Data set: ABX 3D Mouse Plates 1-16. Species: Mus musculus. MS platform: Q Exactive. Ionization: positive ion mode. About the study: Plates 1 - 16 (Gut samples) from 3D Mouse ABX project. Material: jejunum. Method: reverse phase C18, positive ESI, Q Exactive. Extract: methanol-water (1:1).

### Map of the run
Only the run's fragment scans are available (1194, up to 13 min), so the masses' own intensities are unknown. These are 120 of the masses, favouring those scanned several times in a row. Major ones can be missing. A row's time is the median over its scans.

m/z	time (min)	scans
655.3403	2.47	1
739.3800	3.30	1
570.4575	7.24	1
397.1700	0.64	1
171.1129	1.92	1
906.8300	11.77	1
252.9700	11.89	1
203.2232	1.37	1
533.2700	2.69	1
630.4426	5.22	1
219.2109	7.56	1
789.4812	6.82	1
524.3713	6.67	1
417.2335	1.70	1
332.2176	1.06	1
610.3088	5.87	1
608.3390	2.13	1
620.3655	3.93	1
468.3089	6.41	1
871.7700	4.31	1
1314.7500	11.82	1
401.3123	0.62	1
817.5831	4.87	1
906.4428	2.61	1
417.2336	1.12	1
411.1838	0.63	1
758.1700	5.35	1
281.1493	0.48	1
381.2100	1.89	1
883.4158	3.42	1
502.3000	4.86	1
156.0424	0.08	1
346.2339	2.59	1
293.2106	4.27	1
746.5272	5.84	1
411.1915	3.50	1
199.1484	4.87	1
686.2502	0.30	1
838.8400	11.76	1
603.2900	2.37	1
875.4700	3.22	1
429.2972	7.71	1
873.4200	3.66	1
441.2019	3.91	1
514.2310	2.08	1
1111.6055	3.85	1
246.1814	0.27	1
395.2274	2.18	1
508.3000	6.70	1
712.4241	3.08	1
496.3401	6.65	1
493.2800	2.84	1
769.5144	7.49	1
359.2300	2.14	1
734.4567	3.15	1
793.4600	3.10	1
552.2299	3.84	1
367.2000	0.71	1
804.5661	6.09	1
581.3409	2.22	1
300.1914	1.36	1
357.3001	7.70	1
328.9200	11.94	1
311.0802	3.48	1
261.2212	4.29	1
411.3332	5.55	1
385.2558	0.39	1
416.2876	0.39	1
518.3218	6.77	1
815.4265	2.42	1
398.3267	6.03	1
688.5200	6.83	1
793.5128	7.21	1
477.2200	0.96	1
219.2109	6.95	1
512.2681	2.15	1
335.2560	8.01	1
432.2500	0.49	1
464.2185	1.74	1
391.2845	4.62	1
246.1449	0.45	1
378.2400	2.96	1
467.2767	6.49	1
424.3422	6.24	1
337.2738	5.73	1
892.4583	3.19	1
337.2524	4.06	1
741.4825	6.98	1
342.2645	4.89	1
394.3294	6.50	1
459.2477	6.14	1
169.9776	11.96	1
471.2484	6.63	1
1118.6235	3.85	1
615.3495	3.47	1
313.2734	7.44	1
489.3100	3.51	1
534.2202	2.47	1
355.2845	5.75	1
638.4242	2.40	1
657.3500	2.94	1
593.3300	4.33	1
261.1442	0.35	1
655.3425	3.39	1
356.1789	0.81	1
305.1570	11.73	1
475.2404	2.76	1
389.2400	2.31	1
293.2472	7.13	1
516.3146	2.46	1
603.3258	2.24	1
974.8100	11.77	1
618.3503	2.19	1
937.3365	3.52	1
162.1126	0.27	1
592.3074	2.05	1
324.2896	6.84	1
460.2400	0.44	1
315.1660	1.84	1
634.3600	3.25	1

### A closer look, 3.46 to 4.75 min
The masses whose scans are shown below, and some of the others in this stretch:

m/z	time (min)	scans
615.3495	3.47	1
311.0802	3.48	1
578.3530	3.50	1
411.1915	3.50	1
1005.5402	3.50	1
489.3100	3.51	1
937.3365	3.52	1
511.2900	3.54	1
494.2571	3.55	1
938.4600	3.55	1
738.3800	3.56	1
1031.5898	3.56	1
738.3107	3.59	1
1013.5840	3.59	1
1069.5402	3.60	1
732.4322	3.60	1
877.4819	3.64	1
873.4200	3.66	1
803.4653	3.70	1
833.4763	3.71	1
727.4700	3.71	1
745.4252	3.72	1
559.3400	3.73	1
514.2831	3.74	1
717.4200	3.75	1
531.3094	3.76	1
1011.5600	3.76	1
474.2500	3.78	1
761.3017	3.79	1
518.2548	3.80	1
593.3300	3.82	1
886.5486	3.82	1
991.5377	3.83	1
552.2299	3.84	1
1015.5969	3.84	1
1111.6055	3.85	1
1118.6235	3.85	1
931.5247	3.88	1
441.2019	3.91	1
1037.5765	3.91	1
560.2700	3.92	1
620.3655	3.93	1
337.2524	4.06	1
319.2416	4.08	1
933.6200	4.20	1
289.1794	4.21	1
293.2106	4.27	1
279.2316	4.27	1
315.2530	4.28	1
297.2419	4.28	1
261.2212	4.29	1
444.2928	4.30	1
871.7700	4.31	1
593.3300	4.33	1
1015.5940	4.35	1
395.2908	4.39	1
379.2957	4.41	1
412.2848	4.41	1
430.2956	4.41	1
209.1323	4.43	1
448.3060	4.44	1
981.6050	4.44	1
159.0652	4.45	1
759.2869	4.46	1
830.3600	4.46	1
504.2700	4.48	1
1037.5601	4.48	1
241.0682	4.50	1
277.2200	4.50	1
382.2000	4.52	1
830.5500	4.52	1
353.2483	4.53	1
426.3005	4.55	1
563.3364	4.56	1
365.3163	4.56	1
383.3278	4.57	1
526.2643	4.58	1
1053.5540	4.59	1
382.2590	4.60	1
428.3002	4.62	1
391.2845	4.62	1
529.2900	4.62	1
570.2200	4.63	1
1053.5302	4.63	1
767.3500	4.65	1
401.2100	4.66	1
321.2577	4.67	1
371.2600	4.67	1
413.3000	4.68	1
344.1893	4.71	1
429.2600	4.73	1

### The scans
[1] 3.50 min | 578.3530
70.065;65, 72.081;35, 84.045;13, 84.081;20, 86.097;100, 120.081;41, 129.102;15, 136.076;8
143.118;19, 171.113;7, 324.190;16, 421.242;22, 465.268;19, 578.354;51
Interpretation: Ion C27H49N5NaO7+, likely [M+Na]+ of C27H49N5O7; structure open. Class: Polypeptides. Another ion of the same compound would help confirm this.
Peak formulas, by exact mass:
578.354 C27H49N5NaO7+ precursor
465.268 C21H38N4NaO6+
421.242 C19H34N4NaO5+
324.190 C14H27N3NaO4+
171.113 C8H15N2O2+
143.118 C7H15N2O+
136.076 C8H10NO+
120.081 C8H10N+
86.097 C5H12N+
84.081 C5H10N+
84.045 C4H6NO+
72.081 C4H10N+
70.065 C4H8N+

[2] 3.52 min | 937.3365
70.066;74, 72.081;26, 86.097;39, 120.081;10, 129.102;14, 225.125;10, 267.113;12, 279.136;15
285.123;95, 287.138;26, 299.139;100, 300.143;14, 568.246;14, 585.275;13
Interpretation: Ion C45H53N4O18+, likely [M+H]+ of C45H52N4O18; structure open. Class: Tetrapyrroles and derivatives.
Peak formulas, by exact mass:
299.139 C17H19N2O3+
287.138 C13H21NO6+•
285.123 C16H17N2O3+
267.113 C16H15N2O2+
120.081 C8H10N+
86.097 C5H12N+
72.081 C4H10N+
70.066 C4H8N+

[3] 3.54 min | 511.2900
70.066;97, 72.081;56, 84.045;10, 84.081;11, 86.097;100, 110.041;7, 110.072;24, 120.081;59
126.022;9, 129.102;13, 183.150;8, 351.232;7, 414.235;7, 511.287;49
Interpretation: Ion C26H40N4NaO5+, likely [M+Na]+ of C26H40N4O5; structure open. Class: Polypeptides. Another ion of the same compound would help confirm this.
Peak formulas, by exact mass:
511.287 C26H40N4NaO5+ precursor
414.235 C21H33N3NaO4+ (C5H7NO lost)
351.232 C24H31O2+
183.150 C10H19N2O+
120.081 C8H10N+
110.072 C5H8N3+
86.097 C5H12N+
84.081 C5H10N+
84.045 C4H6NO+
72.081 C4H10N+
70.066 C4H8N+

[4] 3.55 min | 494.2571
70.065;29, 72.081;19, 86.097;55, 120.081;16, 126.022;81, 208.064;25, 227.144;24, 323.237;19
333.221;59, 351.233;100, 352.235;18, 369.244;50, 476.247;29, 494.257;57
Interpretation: Tentative composition C26H40NO6S+. Class: Steroids and steroid derivatives.
Peak formulas, by exact mass:
494.257 C26H40NO6S+ precursor
476.247 C26H38NO5S+ (H2O lost)
369.244 C24H33O3+
351.233 C24H31O2+
333.221 C24H29O+
323.237 C23H31O+
227.144 C16H19O+
208.064 C7H14NO4S+
126.022 C2H8NO3S+
120.081 C8H10N+
86.097 C5H12N+
72.081 C4H10N+
70.065 C4H8N+

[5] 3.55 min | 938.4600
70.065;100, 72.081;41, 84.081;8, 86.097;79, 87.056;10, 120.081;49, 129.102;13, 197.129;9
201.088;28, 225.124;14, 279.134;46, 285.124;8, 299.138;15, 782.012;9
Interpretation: Small ions: 120.081 C8H10N+, 87.056 C3H7N2O+, 86.097 C5H12N+, 84.081 C5H10N+, 72.081 C4H10N+, 70.065 C4H8N+. Possible markers: 120.081 (phenylalanine immonium), 86.097 (leucine or isoleucine immonium), 70.065 (proline immonium). No confident formula. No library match.

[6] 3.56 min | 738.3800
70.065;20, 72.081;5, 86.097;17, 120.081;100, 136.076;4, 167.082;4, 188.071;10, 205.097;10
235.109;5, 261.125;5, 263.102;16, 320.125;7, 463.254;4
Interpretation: Ion C37H52N7O9+, likely [M+H]+ of C37H51N7O9; structure open.
Peak formulas, by exact mass:
263.102 C13H15N2O4+
261.125 C14H17N2O3+
235.109 C12H15N2O3+
205.097 C11H13N2O2+
188.071 C11H10NO2+
167.082 C8H11N2O2+
136.076 C8H10NO+
120.081 C8H10N+
86.097 C5H12N+
72.081 C4H10N+
70.065 C4H8N+

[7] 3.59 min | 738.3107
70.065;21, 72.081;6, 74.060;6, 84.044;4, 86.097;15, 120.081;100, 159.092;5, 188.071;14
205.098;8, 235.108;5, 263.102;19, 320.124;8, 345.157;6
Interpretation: Ion formula C35H44N7O11+; adduct and structure open. Class: Polypeptides.
Peak formulas, by exact mass:
320.124 C15H18N3O5+
263.102 C13H15N2O4+
235.108 C12H15N2O3+
205.098 C11H13N2O2+
188.071 C11H10NO2+
159.092 C10H11N2+
120.081 C8H10N+
86.097 C5H12N+
74.060 C3H8NO+
72.081 C4H10N+
70.065 C4H8N+

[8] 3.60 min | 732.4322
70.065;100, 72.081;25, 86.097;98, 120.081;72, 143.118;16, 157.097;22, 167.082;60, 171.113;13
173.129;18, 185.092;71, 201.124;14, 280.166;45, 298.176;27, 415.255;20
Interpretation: Ion C36H58N7O9+, likely [M+H]+ of C36H57N7O9; structure open.
Peak formulas, by exact mass:
415.255 C19H35N4O6+
298.176 C14H24N3O4+
280.166 C14H22N3O3+
201.124 C9H17N2O3+
185.092 C8H13N2O3+
173.129 C8H17N2O2+
171.113 C8H15N2O2+
167.082 C8H11N2O2+
157.097 C7H13N2O2+
143.118 C7H15N2O+
120.081 C8H10N+
86.097 C5H12N+
72.081 C4H10N+
70.065 C4H8N+

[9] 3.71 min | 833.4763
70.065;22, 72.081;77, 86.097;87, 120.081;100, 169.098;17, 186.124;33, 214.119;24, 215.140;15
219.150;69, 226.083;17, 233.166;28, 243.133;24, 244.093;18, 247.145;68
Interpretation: Ion C40H65N8O11+, likely [M+H]+ of C40H64N8O11; structure open. Class: Carboxylic acids and derivatives.
Peak formulas, by exact mass:
247.145 C14H19N2O2+
244.093 C9H14N3O5+
243.133 C9H17N5O3+•
233.166 C14H21N2O+
219.150 C13H19N2O+
215.140 C10H19N2O3+
214.119 C9H16N3O3+
186.124 C8H16N3O2+
169.098 C8H13N2O2+
120.081 C8H10N+
86.097 C5H12N+
72.081 C4H10N+
70.065 C4H8N+

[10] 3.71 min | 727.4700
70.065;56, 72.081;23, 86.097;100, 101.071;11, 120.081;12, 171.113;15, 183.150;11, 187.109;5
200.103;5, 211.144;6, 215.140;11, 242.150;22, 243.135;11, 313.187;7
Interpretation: Small ions: 171.113 C8H15N2O2+, 120.081 C8H10N+, 101.071 C4H9N2O+, 86.097 C5H12N+, 72.081 C4H10N+, 70.065 C4H8N+. Possible markers: 86.097 (leucine or isoleucine immonium), 70.065 (proline immonium). No confident formula. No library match.

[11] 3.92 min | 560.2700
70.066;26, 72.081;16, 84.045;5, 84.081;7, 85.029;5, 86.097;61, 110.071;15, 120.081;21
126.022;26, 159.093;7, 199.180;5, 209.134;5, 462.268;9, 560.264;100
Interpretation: Small ions: 120.081 C8H10N+, 110.071 C5H8N3+, 86.097 C5H12N+, 85.029 C4H5O2+, 84.081 C5H10N+, 84.045 C4H6NO+, 72.081 C4H10N+, 70.066 C4H8N+. Possible markers: 120.081 (phenylalanine immonium), 110.071 (histidine immonium), 86.097 (leucine or isoleucine immonium). No confident formula. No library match.

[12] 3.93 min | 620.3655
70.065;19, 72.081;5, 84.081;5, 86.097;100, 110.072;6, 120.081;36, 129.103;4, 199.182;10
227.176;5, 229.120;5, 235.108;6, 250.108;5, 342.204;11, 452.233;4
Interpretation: Ion C31H50N5O8+, likely [M+H]+ of C31H49N5O8; structure open.
Peak formulas, by exact mass:
250.108 C13H16NO4+
235.108 C12H15N2O3+
227.176 C12H23N2O2+
120.081 C8H10N+
110.072 C5H8N3+
86.097 C5H12N+
84.081 C5H10N+
72.081 C4H10N+
70.065 C4H8N+

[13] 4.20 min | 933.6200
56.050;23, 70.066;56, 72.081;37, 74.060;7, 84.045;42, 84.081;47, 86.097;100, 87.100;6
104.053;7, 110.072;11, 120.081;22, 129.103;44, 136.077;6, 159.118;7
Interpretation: Small ions: 120.081 C8H10N+, 86.097 C5H12N+, 84.081 C5H10N+, 84.045 C4H6NO+, 74.060 C3H8NO+, 72.081 C4H10N+, 70.066 C4H8N+, 56.050 C3H6N+. Possible markers: 120.081 (phenylalanine immonium), 86.097 (leucine or isoleucine immonium), 84.081 (lysine or pipecolate immonium). No confident formula. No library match.

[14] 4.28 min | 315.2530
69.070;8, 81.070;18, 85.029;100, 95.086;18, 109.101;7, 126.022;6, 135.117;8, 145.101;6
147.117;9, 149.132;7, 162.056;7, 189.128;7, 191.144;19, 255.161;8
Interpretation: Tentative composition C18H35O4+. Another ion of the same compound would help confirm this.
Peak formulas, by exact mass:
149.132 C11H17+
147.117 C11H15+
145.101 C11H13+
135.117 C10H15+
109.101 C8H13+
95.086 C7H11+
85.029 C4H5O2+
81.070 C6H9+
69.070 C5H9+

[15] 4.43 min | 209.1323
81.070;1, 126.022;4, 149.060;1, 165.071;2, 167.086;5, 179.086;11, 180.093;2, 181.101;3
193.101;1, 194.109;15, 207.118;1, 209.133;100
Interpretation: Ion formula C16H17+; adduct and structure open.
Peak formulas, by exact mass:
209.133 C16H17+ precursor
194.109 C15H14+•
193.101 C15H13+ (CH4 lost)
181.101 C14H13+ (C2H4 lost)
180.093 C14H12+•
179.086 C14H11+ (C2H6 lost)
167.086 C13H11+ (C3H6 lost)
165.071 C13H9+ (C3H8 lost)

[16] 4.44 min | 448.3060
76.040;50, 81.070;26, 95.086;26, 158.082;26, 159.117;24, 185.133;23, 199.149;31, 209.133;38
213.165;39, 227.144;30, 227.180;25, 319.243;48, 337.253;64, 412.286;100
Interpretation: [M+H-H2O]+ of glycocholic acid (C26H43NO6); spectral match. CC(CCC(=O)NCC(=O)O)C1CCC2C3C(O)CC4CC(O)CCC4(C)C3CC(O)C12C. Compound class: Steroids and steroid derivatives.
Peak formulas, by exact mass:
412.286 C26H38NO3+ (2 H2O lost)
337.253 C24H33O+
319.243 C24H31+
227.180 C17H23+
227.144 C16H19O+
213.165 C16H21+
209.133 C16H17+
199.149 C15H19+
185.133 C14H17+
159.117 C12H15+
158.082 C7H12NO3+
95.086 C7H11+
81.070 C6H9+
76.040 C2H6NO2+

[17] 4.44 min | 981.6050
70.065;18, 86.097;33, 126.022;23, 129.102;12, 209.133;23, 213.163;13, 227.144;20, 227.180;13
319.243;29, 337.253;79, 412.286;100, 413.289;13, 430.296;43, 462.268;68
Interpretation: Small ions: 86.097 C5H12N+, 70.065 C4H8N+. Possible markers: 86.097 (leucine or isoleucine immonium), 70.065 (proline immonium). No confident formula. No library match.

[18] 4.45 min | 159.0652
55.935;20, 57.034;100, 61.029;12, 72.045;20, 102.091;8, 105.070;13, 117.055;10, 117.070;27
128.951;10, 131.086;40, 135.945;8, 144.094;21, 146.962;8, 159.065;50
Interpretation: Ion formula C7H11O4+; adduct and structure open. May be an in-source fragment.

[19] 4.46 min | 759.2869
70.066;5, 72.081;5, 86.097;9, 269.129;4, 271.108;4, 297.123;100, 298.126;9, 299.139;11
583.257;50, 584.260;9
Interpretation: Ion C39H43N4O12+, likely [M+H]+ of C39H42N4O12; structure open. Class: Tetrapyrroles and derivatives. This scan alone may not settle the call.
Peak formulas, by exact mass:
583.257 C33H35N4O6+
299.139 C17H19N2O3+
297.123 C17H17N2O3+
271.108 C15H15N2O3+
86.097 C5H12N+
72.081 C4H10N+
70.066 C4H8N+

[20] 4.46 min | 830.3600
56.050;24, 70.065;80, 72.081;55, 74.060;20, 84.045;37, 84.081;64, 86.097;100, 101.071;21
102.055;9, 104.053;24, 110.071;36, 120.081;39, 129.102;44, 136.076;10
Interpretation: Small ions: 136.076 C8H10NO+, 120.081 C8H10N+, 110.071 C5H8N3+, 102.055 C4H8NO2+, 101.071 C4H9N2O+, 86.097 C5H12N+, 84.081 C5H10N+, 84.045 C4H6NO+, 74.060 C3H8NO+, 72.081 C4H10N+, 70.065 C4H8N+, 56.050 C3H6N+. Possible markers: 120.081 (phenylalanine immonium), 110.071 (histidine immonium), 86.097 (leucine or isoleucine immonium). No confident formula. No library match.

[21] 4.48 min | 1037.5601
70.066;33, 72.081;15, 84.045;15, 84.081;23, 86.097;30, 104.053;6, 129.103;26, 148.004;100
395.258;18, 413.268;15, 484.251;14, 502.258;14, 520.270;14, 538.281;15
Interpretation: Small ions: 86.097 C5H12N+, 84.081 C5H10N+, 84.045 C4H6NO+, 72.081 C4H10N+, 70.066 C4H8N+. Possible markers: 86.097 (leucine or isoleucine immonium), 84.081 (lysine or pipecolate immonium), 70.066 (proline immonium). No confident formula. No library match.

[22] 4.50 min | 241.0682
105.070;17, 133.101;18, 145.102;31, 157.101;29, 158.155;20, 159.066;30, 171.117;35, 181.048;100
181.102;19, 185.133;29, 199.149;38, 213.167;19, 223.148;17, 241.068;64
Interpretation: [M+Na]+ of C9H14O6; best candidate, uncertain: triacetin, CC(=O)OCC(COC(C)=O)OC(C)=O.

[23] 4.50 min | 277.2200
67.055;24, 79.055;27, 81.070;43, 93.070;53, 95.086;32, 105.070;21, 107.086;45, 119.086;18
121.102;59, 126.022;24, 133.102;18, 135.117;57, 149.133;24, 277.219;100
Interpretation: Small ions: 67.055 C5H7+. Formula candidates: C15H33O2S+ 0.24. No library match.

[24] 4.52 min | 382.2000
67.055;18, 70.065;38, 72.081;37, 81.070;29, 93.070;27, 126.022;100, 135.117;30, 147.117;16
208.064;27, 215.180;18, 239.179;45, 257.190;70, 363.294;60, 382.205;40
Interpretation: Small ions: 147.117 C11H15+, 135.117 C10H15+, 93.070 C7H9+, 81.070 C6H9+, 72.081 C4H10N+, 70.065 C4H8N+, 67.055 C5H7+. Possible markers: 70.065 (proline immonium). No confident formula. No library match.

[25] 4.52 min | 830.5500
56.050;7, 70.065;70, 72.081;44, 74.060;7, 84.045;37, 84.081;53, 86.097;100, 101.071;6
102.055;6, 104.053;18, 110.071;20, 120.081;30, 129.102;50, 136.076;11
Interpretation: Small ions: 136.076 C8H10NO+, 120.081 C8H10N+, 110.071 C5H8N3+, 102.055 C4H8NO2+, 101.071 C4H9N2O+, 86.097 C5H12N+, 84.081 C5H10N+, 84.045 C4H6NO+, 74.060 C3H8NO+, 72.081 C4H10N+, 70.065 C4H8N+, 56.050 C3H6N+. Possible markers: 120.081 (phenylalanine immonium), 110.071 (histidine immonium), 86.097 (leucine or isoleucine immonium). No confident formula. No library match.

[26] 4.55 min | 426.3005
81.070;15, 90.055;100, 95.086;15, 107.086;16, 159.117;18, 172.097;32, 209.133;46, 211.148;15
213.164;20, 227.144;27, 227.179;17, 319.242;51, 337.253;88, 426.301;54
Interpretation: Ion formula C27H40NO3+; adduct and structure open. Class: Steroids and steroid derivatives.
Peak formulas, by exact mass:
426.301 C27H40NO3+ precursor
337.253 C24H33O+ (C3H7NO2 lost)
319.242 C24H31+
227.179 C17H23+
227.144 C16H19O+
213.164 C16H21+
211.148 C16H19+
209.133 C16H17+
172.097 C8H14NO3+
159.117 C12H15+
107.086 C8H11+
95.086 C7H11+
90.055 C3H8NO2+
81.070 C6H9+

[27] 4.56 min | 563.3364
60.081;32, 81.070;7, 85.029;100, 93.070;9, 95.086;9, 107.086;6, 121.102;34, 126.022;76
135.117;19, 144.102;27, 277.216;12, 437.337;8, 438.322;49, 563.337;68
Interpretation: Ion C27H51N2O8S+, likely [M+H]+ of C27H50N2O8S; structure open.
Possible structures for C27H50N2O8S [M+H]+ (probability):
C[N+](C)(C)CC(CC(=O)[O-])OC(=O)CCCCCCCC=CCCCCCCCC(=O)NCCS(=O)(=O)O (in silico), p=19%
not listed, p=81%
Peak formulas, by exact mass:
563.337 C27H51N2O8S+ precursor
438.322 C25H44NO5+
437.337 C25H45N2O4+
277.216 C18H29O2+
144.102 C7H14NO2+
135.117 C10H15+
126.022 C2H8NO3S+
121.102 C9H13+
107.086 C8H11+
95.086 C7H11+
93.070 C7H9+
85.029 C4H5O2+
81.070 C6H9+
60.081 C3H10N+

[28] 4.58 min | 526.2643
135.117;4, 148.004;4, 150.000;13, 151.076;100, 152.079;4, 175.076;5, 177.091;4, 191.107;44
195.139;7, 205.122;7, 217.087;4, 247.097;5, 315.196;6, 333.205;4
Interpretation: Ion C26H40NO10+, likely [M+NH4]+ of C26H36O10; structure open.
Peak formulas, by exact mass:
315.196 C20H27O3+
247.097 C14H15O4+
205.122 C13H17O2+
195.139 C12H19O2+
191.107 C12H15O2+
177.091 C11H13O2+
175.076 C11H11O2+
151.076 C9H11O2+

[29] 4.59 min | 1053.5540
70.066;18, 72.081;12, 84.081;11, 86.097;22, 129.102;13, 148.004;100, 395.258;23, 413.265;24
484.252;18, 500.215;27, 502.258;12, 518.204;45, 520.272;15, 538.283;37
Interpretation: Small ions: 86.097 C5H12N+, 84.081 C5H10N+, 72.081 C4H10N+, 70.066 C4H8N+. Possible markers: 86.097 (leucine or isoleucine immonium), 70.066 (proline immonium). No confident formula. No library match.

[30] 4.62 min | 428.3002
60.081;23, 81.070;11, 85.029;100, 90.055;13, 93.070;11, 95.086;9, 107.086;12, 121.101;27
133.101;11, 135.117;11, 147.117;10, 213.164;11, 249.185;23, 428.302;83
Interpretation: Fragments are those of a acylcarnitine. Mass fits CAR 16:2;O2, C23H41NO6, as [M+H]+. The places of the oxygens and of any double bond are not determined.
Peak formulas, by exact mass:
428.302 C23H42NO6+ precursor
249.185 C16H25O2+
213.164 C16H21+
147.117 C11H15+
135.117 C10H15+
133.101 C10H13+
121.101 C9H13+
107.086 C8H11+
95.086 C7H11+
93.070 C7H9+
90.055 C3H8NO2+
85.029 C4H5O2+
81.070 C6H9+
60.081 C3H10N+

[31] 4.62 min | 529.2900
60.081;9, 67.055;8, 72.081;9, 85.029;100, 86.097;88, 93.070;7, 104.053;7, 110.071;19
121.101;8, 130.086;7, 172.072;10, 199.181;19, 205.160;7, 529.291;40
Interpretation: Small ions: 172.072 C6H10N3O3+, 130.086 C6H12NO2+, 121.101 C9H13+, 110.071 C5H8N3+, 93.070 C7H9+, 86.097 C5H12N+, 85.029 C4H5O2+, 72.081 C4H10N+, 67.055 C5H7+, 60.081 C3H10N+. Possible markers: 110.071 (histidine immonium), 86.097 (leucine or isoleucine immonium), 85.029 (the acylcarnitine marker). No confident formula. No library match.

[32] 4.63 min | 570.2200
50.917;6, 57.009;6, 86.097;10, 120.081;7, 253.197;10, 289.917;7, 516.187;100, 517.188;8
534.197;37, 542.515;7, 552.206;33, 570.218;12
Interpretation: Small ions: 120.081 C8H10N+, 86.097 C5H12N+. No confident formula. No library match.

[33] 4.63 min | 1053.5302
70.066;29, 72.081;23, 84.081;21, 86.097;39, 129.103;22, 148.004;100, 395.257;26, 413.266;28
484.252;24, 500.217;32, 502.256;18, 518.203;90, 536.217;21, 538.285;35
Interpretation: Small ions: 86.097 C5H12N+, 84.081 C5H10N+, 72.081 C4H10N+, 70.066 C4H8N+. Possible markers: 86.097 (leucine or isoleucine immonium), 84.081 (lysine or pipecolate immonium), 70.066 (proline immonium). No confident formula. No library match.

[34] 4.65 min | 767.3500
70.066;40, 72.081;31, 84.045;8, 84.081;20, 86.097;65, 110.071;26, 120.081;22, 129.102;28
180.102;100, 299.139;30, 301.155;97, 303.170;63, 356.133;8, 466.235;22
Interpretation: Small ions: 120.081 C8H10N+, 110.071 C5H8N3+, 86.097 C5H12N+, 84.081 C5H10N+, 84.045 C4H6NO+, 72.081 C4H10N+, 70.066 C4H8N+. Possible markers: 120.081 (phenylalanine immonium), 110.071 (histidine immonium), 86.097 (leucine or isoleucine immonium). No confident formula. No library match.

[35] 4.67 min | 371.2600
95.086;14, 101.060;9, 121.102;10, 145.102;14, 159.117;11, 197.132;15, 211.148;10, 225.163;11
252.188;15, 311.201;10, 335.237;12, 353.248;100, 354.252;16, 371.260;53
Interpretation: Level 3: related to the [M+H-2H2O]+ ion of Cygnocholic acid, CC(CCC(=O)O)C1CC(O)C2C3C(O)CC4CC(O)CCC4(C)C3CCC12C, with -H2 (-2.0157 Da). (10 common, 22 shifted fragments) That gives C24H35O3+. The link is tentative.
Peak formulas, by exact mass:
371.260 C24H35O3+ precursor
353.248 C24H33O2+ (H2O lost)
335.237 C24H31O+ (2 H2O lost)
311.201 C21H27O2+ (C3H8O lost)
252.188 C19H24+•
225.163 C17H21+
211.148 C16H19+
197.132 C15H17+
159.117 C12H15+
145.102 C11H13+
121.102 C9H13+
95.086 C7H11+

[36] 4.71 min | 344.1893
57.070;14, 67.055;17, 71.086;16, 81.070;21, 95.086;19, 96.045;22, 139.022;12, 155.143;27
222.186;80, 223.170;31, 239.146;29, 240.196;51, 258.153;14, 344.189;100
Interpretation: Ion C17H30NO4S+, likely [M+H]+ of C17H29NO4S; structure open. Class: Carboxylic acids and derivatives.
Peak formulas, by exact mass:
344.189 C17H30NO4S+ precursor
258.153 C13H24NO2S+ (C4H6O2 lost)
240.196 C14H26NO2+
239.146 C14H23OS+
223.170 C14H23O2+
222.186 C14H24NO+
155.143 C10H19O+
139.022 C7H7OS+
96.045 C5H6NO+
95.086 C7H11+
81.070 C6H9+
71.086 C5H11+
67.055 C5H7+
57.070 C4H9+

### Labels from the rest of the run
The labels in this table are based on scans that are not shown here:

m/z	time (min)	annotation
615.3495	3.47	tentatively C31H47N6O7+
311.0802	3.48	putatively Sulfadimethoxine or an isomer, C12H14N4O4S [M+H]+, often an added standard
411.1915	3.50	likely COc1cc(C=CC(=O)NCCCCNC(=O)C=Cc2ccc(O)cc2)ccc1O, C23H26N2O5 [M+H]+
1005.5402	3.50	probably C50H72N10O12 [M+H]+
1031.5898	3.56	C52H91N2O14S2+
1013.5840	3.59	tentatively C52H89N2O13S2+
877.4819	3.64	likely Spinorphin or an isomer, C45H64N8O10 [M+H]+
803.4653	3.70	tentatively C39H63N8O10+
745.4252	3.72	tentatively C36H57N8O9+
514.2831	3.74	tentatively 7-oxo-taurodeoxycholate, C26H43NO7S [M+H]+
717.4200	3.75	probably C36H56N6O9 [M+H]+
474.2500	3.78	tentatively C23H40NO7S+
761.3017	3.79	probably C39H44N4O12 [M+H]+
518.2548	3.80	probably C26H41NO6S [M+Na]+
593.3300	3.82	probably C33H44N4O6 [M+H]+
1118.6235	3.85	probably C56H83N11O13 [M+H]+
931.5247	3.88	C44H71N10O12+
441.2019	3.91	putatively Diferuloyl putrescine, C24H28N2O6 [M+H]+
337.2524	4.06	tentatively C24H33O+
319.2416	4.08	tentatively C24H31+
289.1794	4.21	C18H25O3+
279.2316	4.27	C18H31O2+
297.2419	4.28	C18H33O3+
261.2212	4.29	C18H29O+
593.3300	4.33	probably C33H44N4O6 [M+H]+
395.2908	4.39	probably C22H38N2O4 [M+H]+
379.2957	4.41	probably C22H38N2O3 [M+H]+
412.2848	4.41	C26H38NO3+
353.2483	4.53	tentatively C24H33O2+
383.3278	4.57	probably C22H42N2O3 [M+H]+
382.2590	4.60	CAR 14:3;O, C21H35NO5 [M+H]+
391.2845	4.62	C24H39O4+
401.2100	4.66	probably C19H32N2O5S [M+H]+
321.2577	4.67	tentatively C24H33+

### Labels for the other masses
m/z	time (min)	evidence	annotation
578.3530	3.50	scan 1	probably C27H49N5O7 [M+Na]+
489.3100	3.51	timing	probably [M+H]+ of the molecule that gives 511.2900 (C26H40N4O5)
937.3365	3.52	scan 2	probably C45H52N4O18 [M+H]+
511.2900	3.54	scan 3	probably C26H40N4O5 [M+Na]+
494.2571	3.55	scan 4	tentatively C26H40NO6S+
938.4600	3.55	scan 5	not assigned
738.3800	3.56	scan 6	probably C37H51N7O9 [M+H]+
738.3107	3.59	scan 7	C35H44N7O11+
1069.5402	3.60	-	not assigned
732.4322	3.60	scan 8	probably C36H57N7O9 [M+H]+
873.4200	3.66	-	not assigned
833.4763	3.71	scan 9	probably C40H64N8O11 [M+H]+
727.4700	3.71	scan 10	not assigned
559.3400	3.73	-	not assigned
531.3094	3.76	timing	probably [M+NH4]+ of the molecule that gives 514.2831 (tentatively 7-oxo-taurodeoxycholate)
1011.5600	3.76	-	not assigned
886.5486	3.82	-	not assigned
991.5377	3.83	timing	probably [2M+H]+ of the molecule that gives 518.2548 (C26H41NO6S)
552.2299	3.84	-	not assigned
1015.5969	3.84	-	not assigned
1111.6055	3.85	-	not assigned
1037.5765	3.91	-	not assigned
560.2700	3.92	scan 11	not assigned
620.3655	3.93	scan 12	probably C31H49N5O8 [M+H]+
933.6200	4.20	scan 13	not assigned
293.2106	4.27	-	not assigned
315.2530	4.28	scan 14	tentatively C18H35O4+
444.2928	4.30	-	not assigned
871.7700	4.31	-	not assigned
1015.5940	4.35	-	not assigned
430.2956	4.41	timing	probably [M+H-2H2O]+ of the molecule that gives 448.3060 (putatively glycocholic acid)
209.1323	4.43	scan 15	C16H17+
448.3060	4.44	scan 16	putatively glycocholic acid, C26H43NO6 [M+H-H2O]+
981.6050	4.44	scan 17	not assigned
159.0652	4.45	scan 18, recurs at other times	probably C7H11O4+ (perhaps background, or a peak's tail)
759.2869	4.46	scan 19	probably C39H42N4O12 [M+H]+
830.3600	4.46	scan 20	not assigned
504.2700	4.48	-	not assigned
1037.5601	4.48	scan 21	not assigned
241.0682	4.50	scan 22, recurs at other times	tentatively triacetin, C9H14O6 [M+Na]+ (perhaps background, or a peak's tail)
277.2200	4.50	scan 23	not assigned
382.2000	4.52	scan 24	not assigned
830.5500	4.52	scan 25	not assigned
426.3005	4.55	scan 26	C27H40NO3+
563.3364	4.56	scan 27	probably C27H50N2O8S [M+H]+
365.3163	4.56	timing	probably [M+H-H2O]+ of the molecule that gives 383.3278 (C22H42N2O3)
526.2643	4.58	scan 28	probably C26H36O10 [M+NH4]+
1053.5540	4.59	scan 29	not assigned
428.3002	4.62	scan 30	CAR 16:2;O2, C23H41NO6 [M+H]+
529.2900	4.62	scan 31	not assigned
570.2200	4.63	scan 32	not assigned
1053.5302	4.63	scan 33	not assigned
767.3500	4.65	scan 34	not assigned
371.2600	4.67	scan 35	C24H35O3+
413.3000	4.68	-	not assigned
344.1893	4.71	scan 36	probably C17H29NO4S [M+H]+
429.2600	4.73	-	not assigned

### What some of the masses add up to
- At 3.54 min, 2 masses probably come from one molecule, C26H40N4O5: 511.2900 [M+Na]+ and 489.3100 [M+H]+.
- At 3.74 min, 2 masses probably come from one molecule, tentatively 7-oxo-taurodeoxycholate (C26H43NO7S): 514.2831 [M+H]+ and 531.3094 [M+NH4]+.
- At 3.80 min, 2 masses probably come from one molecule, C26H41NO6S: 518.2548 [M+Na]+ and 991.5377 [2M+H]+.
- At 4.44 min, 2 masses probably come from one molecule, putatively glycocholic acid (C26H43NO6): 448.3060 [M+H-H2O]+ and 430.2956 [M+H-2H2O]+.
- At 4.57 min, 2 masses probably come from one molecule, C22H42N2O3: 383.3278 [M+H]+ and 365.3163 [M+H-H2O]+.